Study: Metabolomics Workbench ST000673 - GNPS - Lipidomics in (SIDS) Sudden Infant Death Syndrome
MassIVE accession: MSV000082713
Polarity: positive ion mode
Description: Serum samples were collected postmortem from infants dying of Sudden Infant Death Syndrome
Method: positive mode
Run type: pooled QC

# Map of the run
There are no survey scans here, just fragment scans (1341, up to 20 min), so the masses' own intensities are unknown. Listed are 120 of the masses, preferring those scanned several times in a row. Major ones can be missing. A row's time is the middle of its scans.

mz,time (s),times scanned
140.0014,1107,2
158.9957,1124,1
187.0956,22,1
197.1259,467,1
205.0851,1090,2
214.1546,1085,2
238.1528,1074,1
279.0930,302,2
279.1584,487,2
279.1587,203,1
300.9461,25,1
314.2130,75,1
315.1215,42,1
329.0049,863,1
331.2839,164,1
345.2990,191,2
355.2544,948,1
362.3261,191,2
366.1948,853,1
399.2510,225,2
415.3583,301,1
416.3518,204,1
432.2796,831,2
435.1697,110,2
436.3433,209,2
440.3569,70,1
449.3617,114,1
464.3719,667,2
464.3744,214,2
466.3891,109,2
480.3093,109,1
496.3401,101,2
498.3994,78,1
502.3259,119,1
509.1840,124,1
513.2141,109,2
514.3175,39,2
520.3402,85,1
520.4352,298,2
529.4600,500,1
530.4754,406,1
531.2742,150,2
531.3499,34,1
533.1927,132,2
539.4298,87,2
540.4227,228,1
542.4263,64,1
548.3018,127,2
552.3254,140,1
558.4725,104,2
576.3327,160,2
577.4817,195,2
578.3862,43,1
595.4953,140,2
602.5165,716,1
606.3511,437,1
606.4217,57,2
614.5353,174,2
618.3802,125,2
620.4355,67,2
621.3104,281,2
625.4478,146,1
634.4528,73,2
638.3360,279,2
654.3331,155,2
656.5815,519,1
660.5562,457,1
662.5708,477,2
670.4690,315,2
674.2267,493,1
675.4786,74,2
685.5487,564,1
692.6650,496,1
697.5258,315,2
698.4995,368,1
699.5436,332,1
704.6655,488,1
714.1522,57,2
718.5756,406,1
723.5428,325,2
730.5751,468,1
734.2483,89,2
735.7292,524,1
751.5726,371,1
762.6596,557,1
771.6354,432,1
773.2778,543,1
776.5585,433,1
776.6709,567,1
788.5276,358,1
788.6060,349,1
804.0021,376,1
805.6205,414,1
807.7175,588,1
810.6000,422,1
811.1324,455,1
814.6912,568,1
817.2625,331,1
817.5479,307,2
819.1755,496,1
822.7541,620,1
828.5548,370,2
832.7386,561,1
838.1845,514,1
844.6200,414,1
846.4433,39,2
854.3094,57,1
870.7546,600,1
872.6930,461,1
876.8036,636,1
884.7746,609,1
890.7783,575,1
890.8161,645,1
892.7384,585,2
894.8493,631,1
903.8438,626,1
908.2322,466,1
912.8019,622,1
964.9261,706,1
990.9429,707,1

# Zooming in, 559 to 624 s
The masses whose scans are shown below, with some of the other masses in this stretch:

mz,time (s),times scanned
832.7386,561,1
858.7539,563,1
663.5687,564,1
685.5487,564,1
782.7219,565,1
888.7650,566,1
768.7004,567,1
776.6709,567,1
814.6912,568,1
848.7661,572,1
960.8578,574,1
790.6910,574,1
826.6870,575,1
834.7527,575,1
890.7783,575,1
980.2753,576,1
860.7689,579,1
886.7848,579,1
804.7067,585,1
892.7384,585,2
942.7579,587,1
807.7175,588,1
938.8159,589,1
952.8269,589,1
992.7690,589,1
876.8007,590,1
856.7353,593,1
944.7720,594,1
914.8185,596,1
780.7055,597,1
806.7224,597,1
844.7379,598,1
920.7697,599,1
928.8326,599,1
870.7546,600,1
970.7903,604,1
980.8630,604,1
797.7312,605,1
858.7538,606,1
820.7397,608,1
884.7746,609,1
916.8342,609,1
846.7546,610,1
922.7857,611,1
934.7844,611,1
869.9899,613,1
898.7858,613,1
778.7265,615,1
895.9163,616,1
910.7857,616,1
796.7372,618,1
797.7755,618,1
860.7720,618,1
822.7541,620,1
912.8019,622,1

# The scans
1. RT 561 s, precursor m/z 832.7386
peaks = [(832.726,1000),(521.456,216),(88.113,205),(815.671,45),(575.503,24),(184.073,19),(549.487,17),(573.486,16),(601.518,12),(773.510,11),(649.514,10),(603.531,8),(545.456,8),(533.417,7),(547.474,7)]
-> The ion is C52H98NO6+.

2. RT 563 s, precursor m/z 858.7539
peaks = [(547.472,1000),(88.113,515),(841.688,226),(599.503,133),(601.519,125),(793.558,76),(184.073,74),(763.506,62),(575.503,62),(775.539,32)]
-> The ion is C54H100NO6+. Estimated probability 0.99. Class: Glycerolipids.
Assigned peaks: 601.519 = C39H69O4+; 599.503 = C39H67O4+; 575.503 = C37H67O4+; 547.472 = C35H63O4+

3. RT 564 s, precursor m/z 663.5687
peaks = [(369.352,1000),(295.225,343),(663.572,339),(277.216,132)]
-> Likely formula C45H74O3 ([M+H]+, ion C45H75O3+). Estimated probability 1.00. Class: Steroids and steroid derivatives.
Possible structures for C45H74O3 [M+H]+ (probability): CCCCCc1oc(CCCCCCC(=O)OC2CCC3(C)C(=CCC4C3CCC3(C)C(C(C)CCCC(C)C)CCC43)C2)c(C)c1C (14%); not listed (86%)
Assigned peaks: 663.572 = C45H75O3+ precursor; 369.352 = C27H45+; 295.225 = C18H31O3+; 277.216 = C18H29O2+

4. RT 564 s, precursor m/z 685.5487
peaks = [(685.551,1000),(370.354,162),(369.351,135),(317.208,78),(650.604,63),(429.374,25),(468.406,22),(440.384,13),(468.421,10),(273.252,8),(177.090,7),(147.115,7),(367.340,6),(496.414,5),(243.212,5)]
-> Appears at about the same time as scan 3, and the two masses fit one molecule, C45H74O3, as [M+H]+ there and [M+Na]+ here. So this ion is probably C45H74NaO3+.

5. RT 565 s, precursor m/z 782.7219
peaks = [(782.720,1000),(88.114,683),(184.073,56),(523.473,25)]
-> The ion is C48H96NO6+.

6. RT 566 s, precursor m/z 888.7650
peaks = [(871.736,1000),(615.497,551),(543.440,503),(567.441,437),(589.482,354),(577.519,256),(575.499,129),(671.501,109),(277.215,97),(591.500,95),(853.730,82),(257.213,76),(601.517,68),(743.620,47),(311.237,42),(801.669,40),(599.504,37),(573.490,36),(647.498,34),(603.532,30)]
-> Tentative composition C55H102NO7+.
Assigned peaks: 871.736 = C55H99O7+; 853.730 = C55H97O6+; 743.620 = C47H83O6+; 615.497 = C39H67O5+; 601.517 = C39H69O4+; 591.500 = C37H67O5+; 589.482 = C37H65O5+; 577.519 = C37H69O4+; 543.440 = C35H59O4+; 311.237 = C22H31O+; 277.215 = C18H29O2+; 257.213 = C15H29O3+

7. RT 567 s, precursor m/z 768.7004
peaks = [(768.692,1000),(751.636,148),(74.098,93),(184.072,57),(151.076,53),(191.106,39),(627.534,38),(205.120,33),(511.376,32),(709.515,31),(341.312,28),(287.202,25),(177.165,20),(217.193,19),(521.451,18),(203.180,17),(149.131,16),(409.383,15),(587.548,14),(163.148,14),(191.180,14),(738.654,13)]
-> Fragments with one fitting formula: 163.148 C12H19+, 151.076 C9H11O2+.

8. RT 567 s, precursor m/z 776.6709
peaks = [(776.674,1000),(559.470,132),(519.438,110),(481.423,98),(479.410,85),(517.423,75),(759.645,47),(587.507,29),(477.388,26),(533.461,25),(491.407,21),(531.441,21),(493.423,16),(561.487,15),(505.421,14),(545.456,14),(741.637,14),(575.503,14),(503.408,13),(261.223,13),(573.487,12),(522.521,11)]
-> Tentative composition C48H90NO6+.
Assigned peaks: 776.674 = C48H90NO6+ precursor; 741.637 = C48H85O5+; 587.507 = C38H67O4+; 575.503 = C37H67O4+; 573.487 = C37H65O4+; 561.487 = C36H65O4+; 559.470 = C36H63O4+; 545.456 = C35H61O4+; 531.441 = C34H59O4+; 519.438 = C33H59O4+; 517.423 = C33H57O4+; 503.408 = C32H55O4+; 493.423 = C31H57O4+; 491.407 = C31H55O4+; 481.423 = C30H57O4+; 479.410 = C30H55O4+; 261.223 = C18H29O+

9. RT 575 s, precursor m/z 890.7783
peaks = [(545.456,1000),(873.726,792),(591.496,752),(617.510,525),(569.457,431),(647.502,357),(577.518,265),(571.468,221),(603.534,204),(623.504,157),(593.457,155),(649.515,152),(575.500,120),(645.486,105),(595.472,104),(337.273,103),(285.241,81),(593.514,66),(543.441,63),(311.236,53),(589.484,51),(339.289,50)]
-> Likely formula C55H100O7 ([M+NH4]+, ion C55H104NO7+).

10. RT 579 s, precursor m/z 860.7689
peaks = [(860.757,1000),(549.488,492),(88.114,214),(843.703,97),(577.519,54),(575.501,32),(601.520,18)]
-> Likely formula C54H98O6 ([M+NH4]+, ion C54H102NO6+). Estimated probability 0.94. Class: Glycerolipids.
Assigned peaks: 577.519 = C37H69O4+; 575.501 = C37H67O4+; 549.488 = C35H65O4+

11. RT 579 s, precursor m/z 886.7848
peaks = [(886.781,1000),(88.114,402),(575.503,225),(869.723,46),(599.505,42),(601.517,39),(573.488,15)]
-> The ion is C56H104NO6+.

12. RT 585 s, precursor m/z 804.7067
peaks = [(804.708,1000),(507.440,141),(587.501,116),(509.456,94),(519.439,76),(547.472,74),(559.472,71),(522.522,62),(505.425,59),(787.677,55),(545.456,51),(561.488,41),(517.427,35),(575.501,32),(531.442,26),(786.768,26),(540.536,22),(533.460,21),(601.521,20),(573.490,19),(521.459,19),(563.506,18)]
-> The ion is C50H94NO6+. Estimated probability 0.98. Class: Glycerolipids.
Assigned peaks: 804.708 = C50H94NO6+ precursor; 787.677 = C50H91O6+; 601.521 = C39H69O4+; 587.501 = C38H67O4+; 575.501 = C37H67O4+; 573.490 = C37H65O4+; 563.506 = C36H67O4+; 561.488 = C36H65O4+; 559.472 = C36H63O4+; 547.472 = C35H63O4+; 545.456 = C35H61O4+; 540.536 = C34H70NO3+; 533.460 = C34H61O4+; 531.442 = C34H59O4+; 522.522 = C34H68NO2+; 521.459 = C33H61O4+; 519.439 = C33H59O4+; 517.427 = C33H57O4+; 509.456 = C32H61O4+; 507.440 = C32H59O4+; 505.425 = C32H57O4+

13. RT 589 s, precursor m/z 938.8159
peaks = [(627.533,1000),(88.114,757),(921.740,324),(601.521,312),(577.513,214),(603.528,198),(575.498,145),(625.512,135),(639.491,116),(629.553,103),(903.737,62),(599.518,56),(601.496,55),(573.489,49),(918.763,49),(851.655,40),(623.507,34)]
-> Level 4: C60H108NO6+.
Assigned peaks: 629.553 = C41H73O4+; 627.533 = C41H71O4+; 601.521 = C39H69O4+; 573.489 = C37H65O4+

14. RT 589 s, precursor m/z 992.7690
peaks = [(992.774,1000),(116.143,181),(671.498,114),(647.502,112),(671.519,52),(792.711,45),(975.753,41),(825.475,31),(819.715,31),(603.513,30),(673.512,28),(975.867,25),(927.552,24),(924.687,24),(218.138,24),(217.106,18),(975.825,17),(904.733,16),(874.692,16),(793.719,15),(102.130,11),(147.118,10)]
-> The ion is C65H102NO6+. Estimated probability 1.00. Class: Glycerolipids.
Assigned peaks: 992.774 = C65H102NO6+ precursor; 819.715 = C54H93NO4+•; 793.719 = C57H93O+; 792.711 = C49H94NO6+; 671.519 = C49H67O+; 647.502 = C43H67O4+; 603.513 = C42H67O2+; 218.138 = C10H20NO4+

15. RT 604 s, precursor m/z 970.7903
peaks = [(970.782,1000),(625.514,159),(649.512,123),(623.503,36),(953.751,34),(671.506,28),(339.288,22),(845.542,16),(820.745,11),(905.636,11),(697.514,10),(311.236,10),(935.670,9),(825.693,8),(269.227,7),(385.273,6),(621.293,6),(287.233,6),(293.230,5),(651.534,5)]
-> The ion is C63H104NO6+. A better scan would help confirm this.

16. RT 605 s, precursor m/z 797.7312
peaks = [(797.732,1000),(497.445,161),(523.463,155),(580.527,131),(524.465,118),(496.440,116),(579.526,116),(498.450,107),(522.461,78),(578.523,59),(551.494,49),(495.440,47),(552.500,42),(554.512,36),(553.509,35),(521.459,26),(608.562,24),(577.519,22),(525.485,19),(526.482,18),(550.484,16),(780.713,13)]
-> Formula C48H93NO6 ([M+NH4]+), rings plus double bonds: 3. No structure assigned.
Assigned peaks: 797.732 = C48H97N2O6+ precursor; 780.713 = C48H94NO6+; 608.562 = C38H74NO4+; 580.527 = C36H70NO4+; 577.519 = C32H69N2O6+; 554.512 = C34H68NO4+; 552.500 = C34H66NO4+; 526.482 = C32H64NO4+; 525.485 = C33H65O4+; 524.465 = C32H62NO4+; 498.450 = C30H60NO4+; 495.440 = C31H59O4+

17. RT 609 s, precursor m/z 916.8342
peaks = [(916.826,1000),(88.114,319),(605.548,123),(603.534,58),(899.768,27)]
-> The ion is C58H110NO6+. A better scan would help confirm this.

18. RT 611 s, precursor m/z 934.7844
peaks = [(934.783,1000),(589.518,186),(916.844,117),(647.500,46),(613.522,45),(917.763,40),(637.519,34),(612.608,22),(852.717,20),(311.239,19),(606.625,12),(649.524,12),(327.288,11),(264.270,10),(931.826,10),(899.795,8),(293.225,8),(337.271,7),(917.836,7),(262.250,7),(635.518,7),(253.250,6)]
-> triacylglycerol; TG 57:8; C60H100O6; [M+NH4]+.
Assigned peaks: 934.783 = C60H104NO6+ precursor; 917.763 = C60H101O6+; 852.717 = C55H96O6+•; 649.524 = C43H69O4+; 647.500 = C43H67O4+; 637.519 = C42H69O4+; 613.522 = C40H69O4+; 612.608 = C42H78NO+; 589.518 = C38H69O4+; 327.288 = C20H39O3+; 311.239 = C22H31O+; 293.225 = C22H29+; 264.270 = C18H34N+

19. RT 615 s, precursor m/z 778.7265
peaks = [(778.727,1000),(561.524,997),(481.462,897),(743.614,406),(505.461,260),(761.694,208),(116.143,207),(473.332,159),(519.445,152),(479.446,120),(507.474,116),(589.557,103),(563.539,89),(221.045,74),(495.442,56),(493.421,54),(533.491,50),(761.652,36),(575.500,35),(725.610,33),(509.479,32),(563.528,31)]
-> The ion is C49H96NO5+. Estimated probability 0.92. Class: Glycerolipids.
Assigned peaks: 778.727 = C49H96NO5+ precursor; 589.557 = C39H73O3+; 563.539 = C37H71O3+; 561.524 = C37H69O3+; 533.491 = C35H65O3+; 507.474 = C33H63O3+; 505.461 = C33H61O3+; 495.442 = C31H59O4+; 481.462 = C31H61O3+; 479.446 = C31H59O3+

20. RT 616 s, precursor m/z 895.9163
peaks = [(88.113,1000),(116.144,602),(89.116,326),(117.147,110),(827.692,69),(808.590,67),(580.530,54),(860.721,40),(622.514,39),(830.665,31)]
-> Fragments with one fitting formula: 116.144 C7H18N+, 88.113 C5H14N+.

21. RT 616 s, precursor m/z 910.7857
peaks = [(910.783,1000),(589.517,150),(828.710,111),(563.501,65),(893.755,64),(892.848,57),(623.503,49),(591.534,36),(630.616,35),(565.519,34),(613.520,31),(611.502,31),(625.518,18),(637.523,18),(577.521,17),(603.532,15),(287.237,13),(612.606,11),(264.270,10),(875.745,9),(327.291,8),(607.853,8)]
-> The ion is C58H104NO6+. Estimated probability 0.98. Class: Glycerolipids.
Assigned peaks: 910.783 = C58H104NO6+ precursor; 893.755 = C58H101O6+; 875.745 = C58H99O5+; 828.710 = C52H94NO6+; 637.523 = C42H69O4+; 630.616 = C42H80NO2+; 625.518 = C41H69O4+; 623.503 = C41H67O4+; 613.520 = C40H69O4+; 611.502 = C40H67O4+; 603.532 = C39H71O4+; 591.534 = C38H71O4+; 589.517 = C38H69O4+; 577.521 = C37H69O4+; 565.519 = C36H69O4+; 563.501 = C36H67O4+; 327.291 = C20H39O3+; 287.237 = C20H31O+; 264.270 = C18H34N+

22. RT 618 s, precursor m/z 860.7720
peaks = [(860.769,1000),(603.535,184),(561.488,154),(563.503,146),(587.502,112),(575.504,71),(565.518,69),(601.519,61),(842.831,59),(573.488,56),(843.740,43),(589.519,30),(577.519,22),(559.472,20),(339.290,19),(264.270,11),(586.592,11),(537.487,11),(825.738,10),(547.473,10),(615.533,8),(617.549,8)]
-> [M+NH4]+ of TG 51:3, C54H98O6 (rule-based lipid annotation).
Assigned peaks: 860.769 = C54H102NO6+ precursor; 843.740 = C54H99O6+; 825.738 = C54H97O5+; 617.549 = C40H73O4+; 615.533 = C40H71O4+; 603.535 = C39H71O4+; 601.519 = C39H69O4+; 589.519 = C38H69O4+; 587.502 = C38H67O4+; 586.592 = C40H76NO+; 577.519 = C37H69O4+; 575.504 = C37H67O4+; 573.488 = C37H65O4+; 565.518 = C36H69O4+; 563.503 = C36H67O4+; 561.488 = C36H65O4+; 559.472 = C36H63O4+; 547.473 = C35H63O4+; 537.487 = C34H65O4+; 339.290 = C21H39O3+; 264.270 = C18H34N+

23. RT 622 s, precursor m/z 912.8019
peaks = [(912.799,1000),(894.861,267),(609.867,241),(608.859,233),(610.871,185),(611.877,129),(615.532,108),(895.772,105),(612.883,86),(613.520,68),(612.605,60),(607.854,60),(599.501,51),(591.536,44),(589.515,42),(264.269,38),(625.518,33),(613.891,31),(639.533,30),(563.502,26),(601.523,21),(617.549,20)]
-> triacylglycerol; TG 55:5; C58H102O6; [M+NH4]+.
Assigned peaks: 912.799 = C58H106NO6+ precursor; 895.772 = C58H103O6+; 639.533 = C42H71O4+; 625.518 = C41H69O4+; 617.549 = C40H73O4+; 615.532 = C40H71O4+; 613.520 = C40H69O4+; 601.523 = C39H69O4+; 599.501 = C39H67O4+; 591.536 = C38H71O4+; 563.502 = C36H67O4+; 264.269 = C18H34N+

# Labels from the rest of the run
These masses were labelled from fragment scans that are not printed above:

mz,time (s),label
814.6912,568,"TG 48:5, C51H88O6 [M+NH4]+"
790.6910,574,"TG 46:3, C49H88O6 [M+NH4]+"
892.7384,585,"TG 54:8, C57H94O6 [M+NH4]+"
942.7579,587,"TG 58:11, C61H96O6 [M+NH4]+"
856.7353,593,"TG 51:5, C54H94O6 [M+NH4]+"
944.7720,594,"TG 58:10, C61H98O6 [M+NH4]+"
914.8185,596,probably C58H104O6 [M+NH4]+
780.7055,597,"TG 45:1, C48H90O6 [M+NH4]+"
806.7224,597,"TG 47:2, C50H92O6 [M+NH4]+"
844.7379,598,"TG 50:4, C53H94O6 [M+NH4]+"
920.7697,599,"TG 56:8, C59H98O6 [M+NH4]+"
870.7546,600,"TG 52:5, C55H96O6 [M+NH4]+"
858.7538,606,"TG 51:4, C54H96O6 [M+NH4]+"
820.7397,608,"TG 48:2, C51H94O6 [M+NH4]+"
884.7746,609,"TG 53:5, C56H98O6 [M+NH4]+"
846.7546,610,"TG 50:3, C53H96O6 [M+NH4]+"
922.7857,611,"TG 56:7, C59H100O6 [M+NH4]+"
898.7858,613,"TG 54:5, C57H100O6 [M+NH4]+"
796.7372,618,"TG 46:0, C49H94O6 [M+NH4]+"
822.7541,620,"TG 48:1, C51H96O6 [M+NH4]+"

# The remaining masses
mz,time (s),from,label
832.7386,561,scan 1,probably C52H98NO6+
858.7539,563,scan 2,C54H100NO6+
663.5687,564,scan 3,probably C45H74O3 [M+H]+
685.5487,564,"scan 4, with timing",probably [M+Na]+ of the molecule that gives 663.5687 (C45H74O3)
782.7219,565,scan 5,probably C48H96NO6+
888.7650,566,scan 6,tentatively C55H102NO7+
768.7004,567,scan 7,unlabelled
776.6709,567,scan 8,tentatively C48H90NO6+
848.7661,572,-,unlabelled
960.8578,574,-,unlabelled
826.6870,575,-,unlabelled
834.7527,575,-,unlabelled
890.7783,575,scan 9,probably C55H100O7 [M+NH4]+
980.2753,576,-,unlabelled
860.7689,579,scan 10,probably C54H98O6 [M+NH4]+
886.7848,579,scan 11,probably C56H104NO6+
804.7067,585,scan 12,C50H94NO6+
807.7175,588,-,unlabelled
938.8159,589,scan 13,C60H108NO6+
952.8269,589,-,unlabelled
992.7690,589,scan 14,C65H102NO6+
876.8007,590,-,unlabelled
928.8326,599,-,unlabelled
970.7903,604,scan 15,probably C63H104NO6+
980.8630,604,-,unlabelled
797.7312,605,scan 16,probably C48H93NO6 [M+NH4]+
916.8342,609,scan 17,probably C58H110NO6+
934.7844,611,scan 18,"TG 57:8, C60H100O6 [M+NH4]+"
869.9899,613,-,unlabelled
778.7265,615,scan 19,C49H96NO5+
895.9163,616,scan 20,unlabelled
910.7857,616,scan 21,C58H104NO6+
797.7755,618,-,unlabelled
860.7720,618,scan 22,"TG 51:3, C54H98O6 [M+NH4]+"
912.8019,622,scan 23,"TG 55:5, C58H102O6 [M+NH4]+"

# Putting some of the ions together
- At 564 s, 2 masses probably come from one molecule, C45H74O3: 663.5687 [M+H]+ and 685.5487 [M+Na]+.